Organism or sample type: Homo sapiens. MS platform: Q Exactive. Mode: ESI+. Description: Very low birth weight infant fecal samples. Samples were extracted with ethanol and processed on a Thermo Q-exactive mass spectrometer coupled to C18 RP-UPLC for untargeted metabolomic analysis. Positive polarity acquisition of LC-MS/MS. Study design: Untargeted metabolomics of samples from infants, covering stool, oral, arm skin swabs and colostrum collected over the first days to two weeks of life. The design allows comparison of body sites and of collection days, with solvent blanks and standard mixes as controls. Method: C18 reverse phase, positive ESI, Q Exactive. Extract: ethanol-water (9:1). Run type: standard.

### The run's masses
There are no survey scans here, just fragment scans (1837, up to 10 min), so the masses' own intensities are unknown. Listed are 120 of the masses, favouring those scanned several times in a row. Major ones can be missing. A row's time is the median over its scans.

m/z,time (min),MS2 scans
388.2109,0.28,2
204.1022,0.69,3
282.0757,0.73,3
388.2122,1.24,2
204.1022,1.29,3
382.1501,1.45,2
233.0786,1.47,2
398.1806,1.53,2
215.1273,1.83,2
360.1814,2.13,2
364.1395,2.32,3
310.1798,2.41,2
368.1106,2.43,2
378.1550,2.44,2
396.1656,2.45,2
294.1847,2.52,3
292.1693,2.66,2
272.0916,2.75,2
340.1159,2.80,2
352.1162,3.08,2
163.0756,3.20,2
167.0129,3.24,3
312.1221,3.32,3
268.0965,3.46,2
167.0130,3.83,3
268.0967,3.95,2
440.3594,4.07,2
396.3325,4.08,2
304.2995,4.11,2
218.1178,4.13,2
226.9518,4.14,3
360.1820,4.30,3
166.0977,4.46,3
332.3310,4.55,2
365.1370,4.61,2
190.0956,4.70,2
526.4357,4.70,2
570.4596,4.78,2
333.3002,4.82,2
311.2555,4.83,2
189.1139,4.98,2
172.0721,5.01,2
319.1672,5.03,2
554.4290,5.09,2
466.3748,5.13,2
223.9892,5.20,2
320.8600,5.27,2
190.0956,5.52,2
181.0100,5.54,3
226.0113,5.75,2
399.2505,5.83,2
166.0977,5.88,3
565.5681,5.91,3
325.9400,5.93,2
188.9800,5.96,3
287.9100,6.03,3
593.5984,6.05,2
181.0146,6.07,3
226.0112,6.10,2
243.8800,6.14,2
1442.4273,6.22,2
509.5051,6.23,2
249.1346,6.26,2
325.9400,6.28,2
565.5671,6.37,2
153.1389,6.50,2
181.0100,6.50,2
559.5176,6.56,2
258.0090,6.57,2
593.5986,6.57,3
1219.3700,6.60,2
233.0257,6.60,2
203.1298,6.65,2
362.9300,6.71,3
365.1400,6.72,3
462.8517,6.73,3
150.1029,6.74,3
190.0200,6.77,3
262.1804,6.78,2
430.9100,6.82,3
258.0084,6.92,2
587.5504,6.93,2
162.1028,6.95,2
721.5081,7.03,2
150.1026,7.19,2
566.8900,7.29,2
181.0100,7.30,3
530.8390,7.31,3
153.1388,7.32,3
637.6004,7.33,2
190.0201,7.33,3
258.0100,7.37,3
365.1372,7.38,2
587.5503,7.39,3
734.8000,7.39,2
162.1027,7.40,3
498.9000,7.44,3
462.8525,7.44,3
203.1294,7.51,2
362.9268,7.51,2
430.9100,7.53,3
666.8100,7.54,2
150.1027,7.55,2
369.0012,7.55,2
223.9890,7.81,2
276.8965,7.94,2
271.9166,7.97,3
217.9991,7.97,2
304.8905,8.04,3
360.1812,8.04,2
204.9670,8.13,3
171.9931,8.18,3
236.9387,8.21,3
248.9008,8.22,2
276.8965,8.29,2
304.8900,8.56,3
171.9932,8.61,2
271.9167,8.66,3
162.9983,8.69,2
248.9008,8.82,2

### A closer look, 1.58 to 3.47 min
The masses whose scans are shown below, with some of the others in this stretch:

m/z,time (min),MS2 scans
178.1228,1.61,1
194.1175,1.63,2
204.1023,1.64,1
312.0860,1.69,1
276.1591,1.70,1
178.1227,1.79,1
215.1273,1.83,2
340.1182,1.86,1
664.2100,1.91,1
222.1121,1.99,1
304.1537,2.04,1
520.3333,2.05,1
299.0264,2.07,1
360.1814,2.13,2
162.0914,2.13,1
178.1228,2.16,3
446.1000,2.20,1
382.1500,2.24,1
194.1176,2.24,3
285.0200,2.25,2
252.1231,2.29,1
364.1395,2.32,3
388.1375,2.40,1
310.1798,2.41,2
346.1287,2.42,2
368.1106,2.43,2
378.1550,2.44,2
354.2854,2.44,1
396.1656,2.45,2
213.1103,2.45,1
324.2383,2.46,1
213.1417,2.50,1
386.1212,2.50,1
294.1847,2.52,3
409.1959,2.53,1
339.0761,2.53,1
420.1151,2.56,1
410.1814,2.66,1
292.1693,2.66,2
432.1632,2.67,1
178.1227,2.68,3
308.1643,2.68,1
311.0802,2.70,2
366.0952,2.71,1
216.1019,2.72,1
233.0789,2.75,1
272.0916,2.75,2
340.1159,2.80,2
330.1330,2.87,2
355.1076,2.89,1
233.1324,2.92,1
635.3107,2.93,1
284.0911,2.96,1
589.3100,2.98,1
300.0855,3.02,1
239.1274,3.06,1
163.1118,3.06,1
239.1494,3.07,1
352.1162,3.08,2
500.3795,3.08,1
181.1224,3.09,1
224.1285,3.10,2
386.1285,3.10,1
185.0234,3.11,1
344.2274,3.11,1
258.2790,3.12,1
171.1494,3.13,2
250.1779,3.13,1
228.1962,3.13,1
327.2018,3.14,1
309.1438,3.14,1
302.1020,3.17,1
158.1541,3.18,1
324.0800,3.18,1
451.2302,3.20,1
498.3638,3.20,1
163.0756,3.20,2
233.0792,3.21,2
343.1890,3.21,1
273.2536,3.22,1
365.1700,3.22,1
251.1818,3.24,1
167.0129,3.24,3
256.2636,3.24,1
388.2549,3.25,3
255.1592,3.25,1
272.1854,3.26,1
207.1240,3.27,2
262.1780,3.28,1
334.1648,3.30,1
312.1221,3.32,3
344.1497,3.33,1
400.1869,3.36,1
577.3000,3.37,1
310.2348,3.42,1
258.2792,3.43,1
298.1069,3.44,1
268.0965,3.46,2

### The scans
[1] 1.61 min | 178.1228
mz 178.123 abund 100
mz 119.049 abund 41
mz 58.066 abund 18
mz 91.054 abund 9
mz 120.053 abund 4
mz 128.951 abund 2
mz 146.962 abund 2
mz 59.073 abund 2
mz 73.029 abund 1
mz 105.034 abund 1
Composition C11H16NO+; not identified further. Estimated probability 1.00. Class: Benzene and substituted derivatives.
Chance of each structure for C11H16NO [M]+:
0.18 (3-formylphenyl)methyl-trimethylazanium, C[N+](C)(C)Cc1cccc(C=O)c1
0.18 (2-formylphenyl)methyl-trimethylazanium, C[N+](C)(C)Cc1ccccc1C=O
0.16 trimethyl(phenacyl)azanium, C[N+](C)(C)CC(=O)c1ccccc1
0.04 (4-formylphenyl)methyl-trimethylazanium, C[N+](C)(C)Cc1ccc(C=O)cc1
0.44 not listed
Assigned peaks:
58.066 = C3H8N+ loss of C8H8O
91.054 = C7H7+ loss of C4H9NO
119.049 = C8H7O+ loss of C3H9N
178.123 = C11H16NO+ precursor

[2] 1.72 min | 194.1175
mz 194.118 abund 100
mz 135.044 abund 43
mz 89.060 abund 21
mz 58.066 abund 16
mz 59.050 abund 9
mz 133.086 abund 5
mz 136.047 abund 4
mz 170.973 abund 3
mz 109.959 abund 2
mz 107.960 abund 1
Composition C11H16NO2+; not identified further. Estimated probability 1.00.
Chance of each structure for C11H16NO2 [M]+:
0.15 (4-carboxyphenyl)methyl-trimethylazanium, C[N+](C)(C)Cc1ccc(C(=O)O)cc1
0.85 not listed
Assigned peaks:
58.066 = C3H8N+ loss of C8H8O2
59.050 = C3H7O+ loss of C8H9NO
135.044 = C8H7O2+ loss of C3H9N
194.118 = C11H16NO2+ precursor

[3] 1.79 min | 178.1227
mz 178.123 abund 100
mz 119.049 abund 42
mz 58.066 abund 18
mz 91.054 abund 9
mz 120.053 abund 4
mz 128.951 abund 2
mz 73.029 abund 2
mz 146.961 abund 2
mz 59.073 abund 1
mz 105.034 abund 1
Composition C11H16NO+; not identified further. Estimated probability 1.00. Class: Benzene and substituted derivatives.
Chance of each structure for C11H16NO [M]+:
0.34 (3-formylphenyl)methyl-trimethylazanium, C[N+](C)(C)Cc1cccc(C=O)c1
0.27 (2-formylphenyl)methyl-trimethylazanium, C[N+](C)(C)Cc1ccccc1C=O
0.16 trimethyl(phenacyl)azanium, C[N+](C)(C)CC(=O)c1ccccc1
0.04 (4-formylphenyl)methyl-trimethylazanium, C[N+](C)(C)Cc1ccc(C=O)cc1
0.19 not listed
Assigned peaks:
58.066 = C3H8N+ loss of C8H8O
91.054 = C7H7+ loss of C4H9NO
119.049 = C8H7O+ loss of C3H9N
178.123 = C11H16NO+ precursor

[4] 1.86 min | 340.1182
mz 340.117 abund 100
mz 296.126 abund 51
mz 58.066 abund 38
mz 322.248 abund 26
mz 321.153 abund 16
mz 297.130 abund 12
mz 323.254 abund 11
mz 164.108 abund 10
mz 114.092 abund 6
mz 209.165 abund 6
Small ions: 58.066 C3H8N+. No confident formula. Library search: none.

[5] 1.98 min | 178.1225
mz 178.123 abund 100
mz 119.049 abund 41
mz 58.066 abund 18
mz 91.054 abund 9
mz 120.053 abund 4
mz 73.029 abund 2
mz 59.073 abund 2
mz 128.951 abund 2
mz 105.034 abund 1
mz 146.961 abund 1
Composition C11H16NO+; not identified further. Estimated probability 1.00. Class: Benzene and substituted derivatives.
Chance of each structure for C11H16NO [M]+:
0.18 (3-formylphenyl)methyl-trimethylazanium, C[N+](C)(C)Cc1cccc(C=O)c1
0.18 (2-formylphenyl)methyl-trimethylazanium, C[N+](C)(C)Cc1ccccc1C=O
0.16 trimethyl(phenacyl)azanium, C[N+](C)(C)CC(=O)c1ccccc1
0.04 (4-formylphenyl)methyl-trimethylazanium, C[N+](C)(C)Cc1ccc(C=O)cc1
0.44 not listed
Assigned peaks:
58.066 = C3H8N+ loss of C8H8O
91.054 = C7H7+ loss of C4H9NO
119.049 = C8H7O+ loss of C3H9N
178.123 = C11H16NO+ precursor

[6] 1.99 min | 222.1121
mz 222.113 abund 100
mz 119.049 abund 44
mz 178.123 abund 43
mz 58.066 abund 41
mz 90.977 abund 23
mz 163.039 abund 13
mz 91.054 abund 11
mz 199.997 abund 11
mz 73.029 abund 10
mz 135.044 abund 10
Composition C12H16NO3+; not identified further. Estimated probability 1.00.
Chance of each structure for C12H16NO3 [M]+:
0.09 C[N+](C)(C)CC(=O)c1ccc(C(=O)O)cc1 (in silico)
0.07 C[N+](C)(C)C(C(=O)O)C(=O)c1ccccc1 (in silico)
0.84 not listed
Assigned peaks:
58.066 = C3H8N+ loss of C9H8O3
73.029 = C3H5O2+ loss of C9H11NO
91.054 = C7H7+ loss of C5H9NO3
119.049 = C8H7O+ loss of C4H9NO2
135.044 = C8H7O2+ loss of C4H9NO
163.039 = C9H7O3+ loss of C3H9N
178.123 = C11H16NO+ loss of CO2
222.113 = C12H16NO3+ precursor

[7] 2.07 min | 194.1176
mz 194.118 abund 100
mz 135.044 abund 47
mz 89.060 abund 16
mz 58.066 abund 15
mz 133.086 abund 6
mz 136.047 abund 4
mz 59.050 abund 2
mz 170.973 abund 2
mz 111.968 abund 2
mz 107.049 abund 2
Composition C11H16NO2+; not identified further. Estimated probability 1.00.
Chance of each structure for C11H16NO2 [M]+:
0.15 (4-carboxyphenyl)methyl-trimethylazanium, C[N+](C)(C)Cc1ccc(C(=O)O)cc1
0.85 not listed
Assigned peaks:
58.066 = C3H8N+ loss of C8H8O2
59.050 = C3H7O+ loss of C8H9NO
107.049 = C7H7O+ loss of C4H9NO
135.044 = C8H7O2+ loss of C3H9N
194.118 = C11H16NO2+ precursor

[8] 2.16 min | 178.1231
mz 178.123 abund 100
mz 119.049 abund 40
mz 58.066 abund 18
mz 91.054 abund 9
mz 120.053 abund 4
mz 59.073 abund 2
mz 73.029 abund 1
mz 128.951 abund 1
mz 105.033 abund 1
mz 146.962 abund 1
Composition C11H16NO+; not identified further. Estimated probability 1.00. Class: Benzene and substituted derivatives.
Chance of each structure for C11H16NO [M]+:
0.34 (3-formylphenyl)methyl-trimethylazanium, C[N+](C)(C)Cc1cccc(C=O)c1
0.27 (2-formylphenyl)methyl-trimethylazanium, C[N+](C)(C)Cc1ccccc1C=O
0.16 trimethyl(phenacyl)azanium, C[N+](C)(C)CC(=O)c1ccccc1
0.04 (4-formylphenyl)methyl-trimethylazanium, C[N+](C)(C)Cc1ccc(C=O)cc1
0.19 not listed
Assigned peaks:
58.066 = C3H8N+ loss of C8H8O
91.054 = C7H7+ loss of C4H9NO
119.049 = C8H7O+ loss of C3H9N
178.123 = C11H16NO+ precursor

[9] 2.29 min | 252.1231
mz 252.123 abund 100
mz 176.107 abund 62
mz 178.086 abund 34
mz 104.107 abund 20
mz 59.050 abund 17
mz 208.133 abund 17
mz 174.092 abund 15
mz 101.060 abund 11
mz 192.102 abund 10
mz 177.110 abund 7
Ion C13H18NO4+, likely [M+H]+ of C13H17NO4; structure open. Estimated probability 0.92.
Chance of each structure for C13H17NO4 [M+H]+:
0.05 C=CC1=CC(C(C)(C)C(=O)O)C=CN1C(=O)OC
0.05 COC(=O)c1c(C=C(C)C(=O)O)c(C)n(C)c1C
0.90 not listed
Assigned peaks:
59.050 = C3H7O+ loss of C10H11NO3
101.060 = C5H9O2+ loss of C8H9NO2
104.107 = C5H14NO+ loss of C8H4O3
174.092 = C11H12NO+ loss of C2H6O3
176.107 = C11H14NO+ loss of C2H4O3
178.086 = C10H12NO2+ loss of C3H6O2
192.102 = C11H14NO2+ loss of C2H4O2
208.133 = C12H18NO2+ loss of CO2
252.123 = C13H18NO4+ precursor

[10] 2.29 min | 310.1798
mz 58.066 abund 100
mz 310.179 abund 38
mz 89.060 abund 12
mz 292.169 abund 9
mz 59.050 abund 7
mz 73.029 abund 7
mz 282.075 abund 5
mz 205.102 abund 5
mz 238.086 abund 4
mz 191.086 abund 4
Composition C20H24NO2+; not identified further. Estimated probability 1.00.
Assigned peaks:
58.066 = C3H8N+
59.050 = C3H7O+
73.029 = C3H5O2+
205.102 = C16H13+ loss of C4H11NO2
238.086 = C15H12NO2+ loss of C5H12
292.169 = C20H22NO+ loss of H2O
310.179 = C20H24NO2+ precursor

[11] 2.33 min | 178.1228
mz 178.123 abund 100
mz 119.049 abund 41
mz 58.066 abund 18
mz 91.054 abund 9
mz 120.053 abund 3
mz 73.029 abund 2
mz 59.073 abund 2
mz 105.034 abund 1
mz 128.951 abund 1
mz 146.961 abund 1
Composition C11H16NO+; not identified further. Estimated probability 1.00. Class: Benzene and substituted derivatives.
Chance of each structure for C11H16NO [M]+:
0.34 (3-formylphenyl)methyl-trimethylazanium, C[N+](C)(C)Cc1cccc(C=O)c1
0.27 (2-formylphenyl)methyl-trimethylazanium, C[N+](C)(C)Cc1ccccc1C=O
0.16 trimethyl(phenacyl)azanium, C[N+](C)(C)CC(=O)c1ccccc1
0.04 (4-formylphenyl)methyl-trimethylazanium, C[N+](C)(C)Cc1ccc(C=O)cc1
0.19 not listed
Assigned peaks:
58.066 = C3H8N+ loss of C8H8O
91.054 = C7H7+ loss of C4H9NO
119.049 = C8H7O+ loss of C3H9N
178.123 = C11H16NO+ precursor

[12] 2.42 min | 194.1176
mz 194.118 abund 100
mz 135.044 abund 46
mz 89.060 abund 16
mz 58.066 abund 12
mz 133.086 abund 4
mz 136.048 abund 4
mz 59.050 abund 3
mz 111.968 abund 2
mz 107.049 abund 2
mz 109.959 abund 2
Composition C11H16NO2+; not identified further. Estimated probability 1.00.
Chance of each structure for C11H16NO2 [M]+:
0.15 (4-carboxyphenyl)methyl-trimethylazanium, C[N+](C)(C)Cc1ccc(C(=O)O)cc1
0.85 not listed
Assigned peaks:
58.066 = C3H8N+ loss of C8H8O2
59.050 = C3H7O+ loss of C8H9NO
107.049 = C7H7O+ loss of C4H9NO
135.044 = C8H7O2+ loss of C3H9N
194.118 = C11H16NO2+ precursor

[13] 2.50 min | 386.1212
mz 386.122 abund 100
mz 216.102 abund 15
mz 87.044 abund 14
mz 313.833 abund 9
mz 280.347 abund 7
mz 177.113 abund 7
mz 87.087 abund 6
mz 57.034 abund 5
Best ion formula, uncertain: C18H21NNaO7+. Another ion of the same compound would help confirm this. Estimated probability 0.57.
Assigned peaks:
57.034 = C3H5O+
87.044 = C4H7O2+
177.113 = C8H17O4+
216.102 = C13H14NO2+ loss of C5H7NaO5
386.122 = C18H21NNaO7+ precursor

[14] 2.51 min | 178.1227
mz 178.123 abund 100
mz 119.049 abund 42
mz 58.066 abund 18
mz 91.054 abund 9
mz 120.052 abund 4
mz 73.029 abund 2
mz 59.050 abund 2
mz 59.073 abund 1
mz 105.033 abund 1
Composition C11H16NO+; not identified further. Estimated probability 1.00. Class: Benzene and substituted derivatives.
Chance of each structure for C11H16NO [M]+:
0.34 (3-formylphenyl)methyl-trimethylazanium, C[N+](C)(C)Cc1cccc(C=O)c1
0.27 (2-formylphenyl)methyl-trimethylazanium, C[N+](C)(C)Cc1ccccc1C=O
0.16 trimethyl(phenacyl)azanium, C[N+](C)(C)CC(=O)c1ccccc1
0.04 (4-formylphenyl)methyl-trimethylazanium, C[N+](C)(C)Cc1ccc(C=O)cc1
0.19 not listed
Assigned peaks:
58.066 = C3H8N+ loss of C8H8O
91.054 = C7H7+ loss of C4H9NO
119.049 = C8H7O+ loss of C3H9N
178.123 = C11H16NO+ precursor

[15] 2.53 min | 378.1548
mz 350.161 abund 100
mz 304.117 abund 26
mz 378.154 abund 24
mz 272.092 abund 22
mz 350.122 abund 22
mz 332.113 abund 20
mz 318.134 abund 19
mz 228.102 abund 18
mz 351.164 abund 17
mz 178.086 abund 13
Ion C19H24NO7+, likely [M+H]+ of C19H23NO7; structure open. Estimated probability 0.92.
Assigned peaks:
178.086 = C10H12NO2+
228.102 = C14H14NO2+ loss of C5H10O5
272.092 = C15H14NO4+ loss of C4H10O3
304.117 = C16H18NO5+ loss of C3H6O2
318.134 = C17H20NO5+ loss of C2H4O2
332.113 = C17H18NO6+ loss of C2H6O
350.122 = C17H20NO7+ loss of C2H4
350.161 = C18H24NO6+ loss of CO
378.154 = C19H24NO7+ precursor

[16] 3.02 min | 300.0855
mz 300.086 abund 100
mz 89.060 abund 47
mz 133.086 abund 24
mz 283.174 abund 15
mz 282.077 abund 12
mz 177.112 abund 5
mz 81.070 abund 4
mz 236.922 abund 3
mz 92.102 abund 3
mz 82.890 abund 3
Best ion formula, uncertain: C16H14NO5+. This spectrum alone may not be enough to confirm it.

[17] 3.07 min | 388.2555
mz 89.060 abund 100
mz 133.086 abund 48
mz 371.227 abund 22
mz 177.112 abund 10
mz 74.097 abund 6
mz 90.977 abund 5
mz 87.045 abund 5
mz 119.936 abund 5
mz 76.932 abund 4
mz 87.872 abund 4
Likely Octaethylene glycol, OCCOCCOCCOCCOCCOCCOCCOCCO (C16H34O9, [M+NH4]+). Estimated probability 0.89. Class: Organooxygen compounds.
Chance of each structure for C16H34O9 [M+NH4]+:
0.89 Octaethylene glycol, OCCOCCOCCOCCOCCOCCOCCOCCO
0.11 not listed
Assigned peaks:
87.045 = C4H7O2+
89.060 = C4H9O2+ from *CCOCCO
133.086 = C6H13O3+ from *CCOCCOCCO
177.112 = C8H17O4+ from *CCOCCOCCOCCO
371.227 = C16H35O9+ loss of NH3

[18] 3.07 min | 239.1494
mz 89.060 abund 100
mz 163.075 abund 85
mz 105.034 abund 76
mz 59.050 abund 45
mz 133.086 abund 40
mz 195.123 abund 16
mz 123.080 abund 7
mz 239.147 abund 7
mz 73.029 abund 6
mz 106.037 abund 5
Tentatively pentaethylene glycol, OCCOCCOCCOCCOCCO or a related isomer (C10H22O6, [M+H]+). Estimated probability 0.63. Class: Organooxygen compounds.
Chance of each structure for C10H22O6 [M+H]+:
0.27 pentaethylene glycol, OCCOCCOCCOCCOCCO
0.73 not listed
Assigned peaks:
59.050 = C3H7O+ loss of C7H16O5
73.029 = C3H5O2+
89.060 = C4H9O2+ loss of C6H14O4
105.034 = C7H5O+
123.080 = C8H11O+
133.086 = C6H13O3+ loss of C4H10O3
195.123 = C8H19O5+ loss of C2H4O
239.147 = C10H23O6+ precursor

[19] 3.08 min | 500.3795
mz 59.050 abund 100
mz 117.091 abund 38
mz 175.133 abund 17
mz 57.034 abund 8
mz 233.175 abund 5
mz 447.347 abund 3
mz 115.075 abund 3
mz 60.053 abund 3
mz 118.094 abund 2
Likely PPG (8), CC(O)COC(C)COC(C)COC(C)COC(C)COC(C)COC(C)COC(C)CO (C24H50O9, [M+NH4]+). Estimated probability 0.72. Class: Organooxygen compounds.
Chance of each structure for C24H50O9 [M+NH4]+:
0.72 PPG (8), CC(O)COC(C)COC(C)COC(C)COC(C)COC(C)COC(C)COC(C)CO
0.06 CC(O)COC(C)COC(C)COC(C)COCC(C)OCC(C)OCC(C)OCC(C)O
0.22 not listed
Assigned peaks:
57.034 = C3H5O+
59.050 = C3H7O+
117.091 = C6H13O2+
175.133 = C9H19O3+
233.175 = C12H25O4+

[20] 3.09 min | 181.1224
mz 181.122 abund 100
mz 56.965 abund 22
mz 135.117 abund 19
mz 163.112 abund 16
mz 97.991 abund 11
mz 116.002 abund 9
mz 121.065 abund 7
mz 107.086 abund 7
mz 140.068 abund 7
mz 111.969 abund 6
Composition C11H17O2+; not identified further. Estimated probability 1.00.
Assigned peaks:
107.086 = C8H11+ loss of C3H6O2
121.065 = C8H9O+ loss of C3H8O
135.117 = C10H15+ loss of CH2O2
163.112 = C11H15O+ loss of H2O
181.122 = C11H17O2+ precursor

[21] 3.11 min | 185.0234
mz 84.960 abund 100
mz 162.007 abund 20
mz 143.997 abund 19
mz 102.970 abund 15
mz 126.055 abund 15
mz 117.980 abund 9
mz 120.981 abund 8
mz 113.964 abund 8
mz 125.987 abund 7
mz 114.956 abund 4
Reads as calcium adduct ion (CaC5H9N2O3+). Estimated probability 0.93.

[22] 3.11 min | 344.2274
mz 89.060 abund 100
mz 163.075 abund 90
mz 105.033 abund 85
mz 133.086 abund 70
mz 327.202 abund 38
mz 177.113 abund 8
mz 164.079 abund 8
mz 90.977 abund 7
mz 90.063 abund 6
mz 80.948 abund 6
Likely heptaethylene glycol, OCCOCCOCCOCCOCCOCCOCCO (C14H30O8, [M+NH4]+). Estimated probability 0.89. Class: Organooxygen compounds.
Chance of each structure for C14H30O8 [M+NH4]+:
0.89 heptaethylene glycol, OCCOCCOCCOCCOCCOCCOCCO
0.11 not listed
Assigned peaks:
89.060 = C4H9O2+ from *CCOCCO
105.033 = C7H5O+
133.086 = C6H13O3+ from *CCOCCOCCO
163.075 = C10H11O2+
177.113 = C8H17O4+ from *CCOCCOCCOCCO
327.202 = C14H31O8+ loss of NH3

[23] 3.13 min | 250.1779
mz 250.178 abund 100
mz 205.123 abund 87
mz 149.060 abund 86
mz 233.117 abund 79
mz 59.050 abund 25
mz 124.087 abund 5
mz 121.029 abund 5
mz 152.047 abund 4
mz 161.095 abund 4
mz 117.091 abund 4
Composition C13H25NNaO2+; not identified further. Another ion of the same compound would help confirm this. Some main peaks are unassigned, so the spectrum may be mixed.

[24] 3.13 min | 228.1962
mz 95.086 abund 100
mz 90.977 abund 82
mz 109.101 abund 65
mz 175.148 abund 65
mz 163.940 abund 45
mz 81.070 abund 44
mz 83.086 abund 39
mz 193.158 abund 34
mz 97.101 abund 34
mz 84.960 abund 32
Best ion formula, uncertain: C13H26NO2+. Estimated probability 0.78.
Assigned peaks:
81.070 = C6H9+ loss of C7H17NO2
83.086 = C6H11+ loss of C7H15NO2
95.086 = C7H11+ loss of C6H15NO2
97.101 = C7H13+ loss of C6H13NO2
109.101 = C8H13+ loss of C5H13NO2
175.148 = C13H19+ loss of 2 H2O + NH3
193.158 = C13H21O+ loss of H2O + NH3

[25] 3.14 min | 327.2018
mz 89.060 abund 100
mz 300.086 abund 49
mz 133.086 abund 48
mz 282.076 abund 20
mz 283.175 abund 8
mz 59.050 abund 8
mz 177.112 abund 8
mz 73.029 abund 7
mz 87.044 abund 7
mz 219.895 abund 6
Likely heptaethylene glycol, OCCOCCOCCOCCOCCOCCOCCO (C14H30O8, [M+H]+). Estimated probability 0.80. Class: Organooxygen compounds.
Chance of each structure for C14H30O8 [M+H]+:
0.80 heptaethylene glycol, OCCOCCOCCOCCOCCOCCOCCO
0.20 not listed
Assigned peaks:
59.050 = C3H7O+
73.029 = C3H5O2+
87.044 = C4H7O2+
89.060 = C4H9O2+ from *CCOCCO
133.086 = C6H13O3+ from *CCOCCOCCO
177.112 = C8H17O4+ from *CCOCCOCCOCCO
283.175 = C12H27O7+ loss of C2H4O

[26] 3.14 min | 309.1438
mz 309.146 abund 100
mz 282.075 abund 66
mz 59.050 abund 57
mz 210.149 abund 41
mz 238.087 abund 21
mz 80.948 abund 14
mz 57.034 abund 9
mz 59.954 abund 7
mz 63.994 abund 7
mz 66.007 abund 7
Best ion formula, uncertain: C18H22NaO3+. Another ion of the same compound would help confirm this.

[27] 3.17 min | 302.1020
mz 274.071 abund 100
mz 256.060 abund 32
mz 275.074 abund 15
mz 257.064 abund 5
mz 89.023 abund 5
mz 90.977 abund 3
Best ion formula, uncertain: C16H16NO5+. Estimated probability 0.82.
Chance of each structure for C16H15NO5 [M+H]+:
0.07 CCOC(=O)c1cn2c(cc1=O)-c1cc(O)c(O)cc1CC2
0.07 CCOC(=O)c1cn2c3c(cc(OC)cc3c1=O)C(=O)CC2
0.86 not listed
Assigned peaks:
89.023 = C3H5O3+
256.060 = C14H10NO4+ loss of C2H6O
274.071 = C14H12NO5+ loss of C2H4

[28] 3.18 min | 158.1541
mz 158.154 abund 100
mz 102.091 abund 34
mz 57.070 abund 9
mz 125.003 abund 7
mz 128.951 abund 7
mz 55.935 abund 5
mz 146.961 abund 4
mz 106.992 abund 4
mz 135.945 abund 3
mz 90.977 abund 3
Ion C9H20NO+, likely [M+H]+ of C9H19NO; structure open. Estimated probability 0.89.
Chance of each structure for C9H19NO [M+H]+:
0.06 3-methyl-N-(2-methylpropyl)butanamide, CC(C)CNC(=O)CC(C)C
0.06 N-(2-methylpropyl)pentanamide, CCCCC(=O)NCC(C)C
0.05 N,N-dibutylformamide, CCCCN(C=O)CCCC
0.83 not listed
Assigned peaks:
57.070 = C4H9+ loss of C5H11NO
102.091 = C5H12NO+ loss of C4H8
158.154 = C9H20NO+ precursor

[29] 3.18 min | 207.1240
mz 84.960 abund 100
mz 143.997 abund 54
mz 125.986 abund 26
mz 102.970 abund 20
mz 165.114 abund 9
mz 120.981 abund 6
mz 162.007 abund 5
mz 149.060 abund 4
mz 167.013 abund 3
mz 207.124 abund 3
Best ion formula, uncertain: C10H15N4O+. This spectrum alone may not be enough to confirm it. Some main peaks are unassigned, so the spectrum may be mixed.

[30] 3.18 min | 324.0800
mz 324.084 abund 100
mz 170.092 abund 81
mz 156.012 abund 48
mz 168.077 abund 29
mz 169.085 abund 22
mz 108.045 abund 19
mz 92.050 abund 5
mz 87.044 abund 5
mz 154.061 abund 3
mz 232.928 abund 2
Tentative formulas, best first: C17H14N3O2S+ 0.79. Top candidate: [M+H]+ of C17H13N3O2S. Assuming C17H14N3O2S+: assigned product ions: 156.012 C6H6NO2S+, 154.061 C6H8N3O2+, 108.045 C6H6NO+, 92.050 C6H6N+, 87.044 C4H7O2+. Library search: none.

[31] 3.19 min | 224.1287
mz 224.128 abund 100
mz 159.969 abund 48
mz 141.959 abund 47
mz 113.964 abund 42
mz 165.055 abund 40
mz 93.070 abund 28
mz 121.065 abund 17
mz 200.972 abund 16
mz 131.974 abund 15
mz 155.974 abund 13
Best ion formula, uncertain: C12H18NO3+.

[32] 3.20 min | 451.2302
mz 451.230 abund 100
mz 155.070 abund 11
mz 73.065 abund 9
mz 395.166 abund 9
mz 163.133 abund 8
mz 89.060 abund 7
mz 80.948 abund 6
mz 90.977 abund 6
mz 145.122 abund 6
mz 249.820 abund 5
Best ion formula, uncertain: C22H36NaO8+. Another ion of the same compound would help confirm this. Estimated probability 0.60.
Assigned peaks:
73.065 = C4H9O+
89.060 = C4H9O2+
145.122 = C8H17O2+
155.070 = C8H11O3+
163.133 = C8H19O3+
395.166 = C18H28NaO8+ loss of C4H8
451.230 = C22H36NaO8+ precursor

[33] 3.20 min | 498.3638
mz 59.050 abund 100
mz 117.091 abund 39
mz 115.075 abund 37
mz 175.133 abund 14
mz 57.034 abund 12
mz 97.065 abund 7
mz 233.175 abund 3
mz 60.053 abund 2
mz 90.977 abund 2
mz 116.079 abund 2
Ion C24H52NO9+, likely [M+NH4]+ of C24H48O9; structure open. Estimated probability 0.88. Class: Organooxygen compounds.
Assigned peaks:
57.034 = C3H5O+
59.050 = C3H7O+
97.065 = C6H9O+
115.075 = C6H11O2+
117.091 = C6H13O2+
175.133 = C9H19O3+

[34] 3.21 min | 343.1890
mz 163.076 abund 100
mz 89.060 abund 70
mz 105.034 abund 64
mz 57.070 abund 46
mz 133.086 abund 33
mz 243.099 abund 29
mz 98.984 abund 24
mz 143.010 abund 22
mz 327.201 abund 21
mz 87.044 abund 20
Best ion formula, uncertain: C16H27N2O6+. This scan alone may not settle the call. Estimated probability 0.82.
Assigned peaks:
57.070 = C4H9+
87.044 = C4H7O2+
89.060 = C4H9O2+
105.034 = C7H5O+
133.086 = C6H13O3+
163.076 = C10H11O2+ loss of C6H16N2O4
243.099 = C10H15N2O5+ loss of C6H12O

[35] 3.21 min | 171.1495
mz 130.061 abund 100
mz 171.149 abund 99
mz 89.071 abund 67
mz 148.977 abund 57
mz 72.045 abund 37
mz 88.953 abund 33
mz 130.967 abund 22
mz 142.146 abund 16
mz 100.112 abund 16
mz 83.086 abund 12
Ion C9H19N2O+, likely [M+H]+ of C9H18N2O; structure open.

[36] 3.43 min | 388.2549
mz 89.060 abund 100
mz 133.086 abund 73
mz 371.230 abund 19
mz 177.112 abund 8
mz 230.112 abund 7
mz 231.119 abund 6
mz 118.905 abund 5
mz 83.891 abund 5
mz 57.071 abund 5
Likely Octaethylene glycol, OCCOCCOCCOCCOCCOCCOCCOCCO (C16H34O9, [M+NH4]+). Estimated probability 0.89. Class: Organooxygen compounds.
Chance of each structure for C16H34O9 [M+NH4]+:
0.89 Octaethylene glycol, OCCOCCOCCOCCOCCOCCOCCOCCO
0.11 not listed
Assigned peaks:
57.071 = C4H9+
89.060 = C4H9O2+ from *CCOCCO
133.086 = C6H13O3+ from *CCOCCOCCO
177.112 = C8H17O4+ from *CCOCCOCCOCCO
371.230 = C16H35O9+ loss of NH3

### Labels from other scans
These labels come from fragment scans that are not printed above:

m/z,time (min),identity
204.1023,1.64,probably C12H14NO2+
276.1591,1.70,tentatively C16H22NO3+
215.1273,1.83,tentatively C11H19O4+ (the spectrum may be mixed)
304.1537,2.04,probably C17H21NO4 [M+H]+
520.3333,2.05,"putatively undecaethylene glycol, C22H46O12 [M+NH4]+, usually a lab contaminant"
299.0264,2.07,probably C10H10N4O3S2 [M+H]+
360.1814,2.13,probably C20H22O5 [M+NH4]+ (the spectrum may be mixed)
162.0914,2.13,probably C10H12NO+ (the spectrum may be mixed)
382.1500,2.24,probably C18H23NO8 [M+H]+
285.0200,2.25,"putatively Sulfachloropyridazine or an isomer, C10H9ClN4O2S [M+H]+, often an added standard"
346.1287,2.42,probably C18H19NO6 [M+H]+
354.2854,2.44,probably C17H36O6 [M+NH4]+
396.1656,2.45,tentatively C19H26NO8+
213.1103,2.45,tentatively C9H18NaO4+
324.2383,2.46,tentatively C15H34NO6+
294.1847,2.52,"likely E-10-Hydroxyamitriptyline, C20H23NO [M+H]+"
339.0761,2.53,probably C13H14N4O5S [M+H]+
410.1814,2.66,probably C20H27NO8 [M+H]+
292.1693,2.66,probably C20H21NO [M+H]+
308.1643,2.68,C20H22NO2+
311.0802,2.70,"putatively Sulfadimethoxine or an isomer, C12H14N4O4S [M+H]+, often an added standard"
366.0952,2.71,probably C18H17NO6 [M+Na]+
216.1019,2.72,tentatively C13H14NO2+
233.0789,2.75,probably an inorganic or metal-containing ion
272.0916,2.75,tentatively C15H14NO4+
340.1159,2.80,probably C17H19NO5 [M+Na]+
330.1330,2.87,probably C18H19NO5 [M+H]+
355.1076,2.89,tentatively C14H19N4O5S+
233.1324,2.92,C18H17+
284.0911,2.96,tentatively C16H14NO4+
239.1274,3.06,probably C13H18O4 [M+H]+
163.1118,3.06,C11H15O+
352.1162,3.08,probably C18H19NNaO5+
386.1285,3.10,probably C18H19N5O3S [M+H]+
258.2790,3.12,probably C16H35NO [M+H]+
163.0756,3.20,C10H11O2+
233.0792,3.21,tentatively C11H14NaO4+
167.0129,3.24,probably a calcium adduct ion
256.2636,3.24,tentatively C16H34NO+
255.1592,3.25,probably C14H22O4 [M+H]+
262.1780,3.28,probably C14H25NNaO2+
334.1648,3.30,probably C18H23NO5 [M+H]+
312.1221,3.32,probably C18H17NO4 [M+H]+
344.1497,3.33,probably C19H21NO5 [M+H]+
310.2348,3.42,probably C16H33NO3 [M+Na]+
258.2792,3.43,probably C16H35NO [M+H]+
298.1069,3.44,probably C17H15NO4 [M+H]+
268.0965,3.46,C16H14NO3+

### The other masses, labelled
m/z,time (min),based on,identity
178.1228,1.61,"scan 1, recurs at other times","C11H16NO+ (perhaps background, or a peak's tail)"
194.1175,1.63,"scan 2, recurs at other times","C11H16NO2+ (perhaps background, or a peak's tail)"
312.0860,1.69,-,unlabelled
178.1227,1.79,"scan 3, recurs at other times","C11H16NO+ (perhaps background, or a peak's tail)"
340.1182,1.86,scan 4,unlabelled
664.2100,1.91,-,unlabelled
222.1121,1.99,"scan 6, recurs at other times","C12H16NO3+ (perhaps background, or a peak's tail)"
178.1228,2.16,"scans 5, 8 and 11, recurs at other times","C11H16NO+ (perhaps background, or a peak's tail)"
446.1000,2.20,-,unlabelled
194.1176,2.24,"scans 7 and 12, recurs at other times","C11H16NO2+ (perhaps background, or a peak's tail)"
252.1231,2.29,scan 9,probably C13H17NO4 [M+H]+
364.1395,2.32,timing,probably [M+H-H2O]+ of the molecule that gives 382.1500 (C18H23NO8)
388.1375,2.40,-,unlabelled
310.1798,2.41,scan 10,C20H24NO2+
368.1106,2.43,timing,probably [M+Na]+ of the molecule that gives 346.1287 (C18H19NO6)
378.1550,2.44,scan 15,probably C19H23NO7 [M+H]+
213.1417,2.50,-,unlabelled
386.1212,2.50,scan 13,tentatively C18H21NNaO7+
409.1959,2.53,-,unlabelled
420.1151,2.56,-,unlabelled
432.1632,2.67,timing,probably [M+Na]+ of the molecule that gives 410.1814 (C20H27NO8)
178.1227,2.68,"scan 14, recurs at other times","C11H16NO+ (perhaps background, or a peak's tail)"
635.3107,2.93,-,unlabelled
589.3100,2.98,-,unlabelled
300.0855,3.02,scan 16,tentatively C16H14NO5+
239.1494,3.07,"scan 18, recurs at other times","tentatively pentaethylene glycol or an isomer, C10H22O6 [M+H]+, usually a lab contaminant (perhaps background, or a peak's tail)"
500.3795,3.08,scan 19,"likely PPG (8), C24H50O9 [M+NH4]+, usually a lab contaminant"
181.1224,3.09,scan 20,C11H17O2+
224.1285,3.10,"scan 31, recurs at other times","tentatively C12H18NO3+ (perhaps background, or a peak's tail)"
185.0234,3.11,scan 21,probably a calcium adduct ion
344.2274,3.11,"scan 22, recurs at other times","likely heptaethylene glycol, C14H30O8 [M+NH4]+, usually a lab contaminant (perhaps background, or a peak's tail)"
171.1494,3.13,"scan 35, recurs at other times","probably C9H18N2O [M+H]+ (perhaps background, or a peak's tail)"
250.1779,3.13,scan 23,probably C13H25NNaO2+ (the spectrum may be mixed)
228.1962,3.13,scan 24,tentatively C13H26NO2+
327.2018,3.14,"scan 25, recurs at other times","likely heptaethylene glycol, C14H30O8 [M+H]+, usually a lab contaminant (perhaps background, or a peak's tail)"
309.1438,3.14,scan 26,tentatively C18H22NaO3+
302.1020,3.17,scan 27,tentatively C16H16NO5+
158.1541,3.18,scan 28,probably C9H19NO [M+H]+
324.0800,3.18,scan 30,unlabelled
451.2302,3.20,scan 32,tentatively C22H36NaO8+
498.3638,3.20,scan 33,probably C24H48O9 [M+NH4]+
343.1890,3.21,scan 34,tentatively C16H27N2O6+
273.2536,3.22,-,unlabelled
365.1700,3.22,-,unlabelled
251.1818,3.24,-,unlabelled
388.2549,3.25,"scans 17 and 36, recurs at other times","likely Octaethylene glycol, C16H34O9 [M+NH4]+, usually a lab contaminant (perhaps background, or a peak's tail)"
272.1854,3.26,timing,probably [M+NH4]+ of the molecule that gives 255.1592 (C14H22O4)
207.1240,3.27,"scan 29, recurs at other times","tentatively C10H15N4O+ (the spectrum may be mixed) (perhaps background, or a peak's tail)"
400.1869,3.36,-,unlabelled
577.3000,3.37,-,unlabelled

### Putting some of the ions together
- At 2.24 min, 2 masses probably come from one molecule, C18H23NO8: 382.1500 [M+H]+ and 364.1395 [M+H-H2O]+.
- At 2.42 min, 2 masses probably come from one molecule, C18H19NO6: 346.1287 [M+H]+ and 368.1106 [M+Na]+.
- At 2.66 min, 2 masses probably come from one molecule, C20H27NO8: 410.1814 [M+H]+ and 432.1632 [M+Na]+.
- At 3.25 min, 2 masses probably come from one molecule, C14H22O4: 255.1592 [M+H]+ and 272.1854 [M+NH4]+.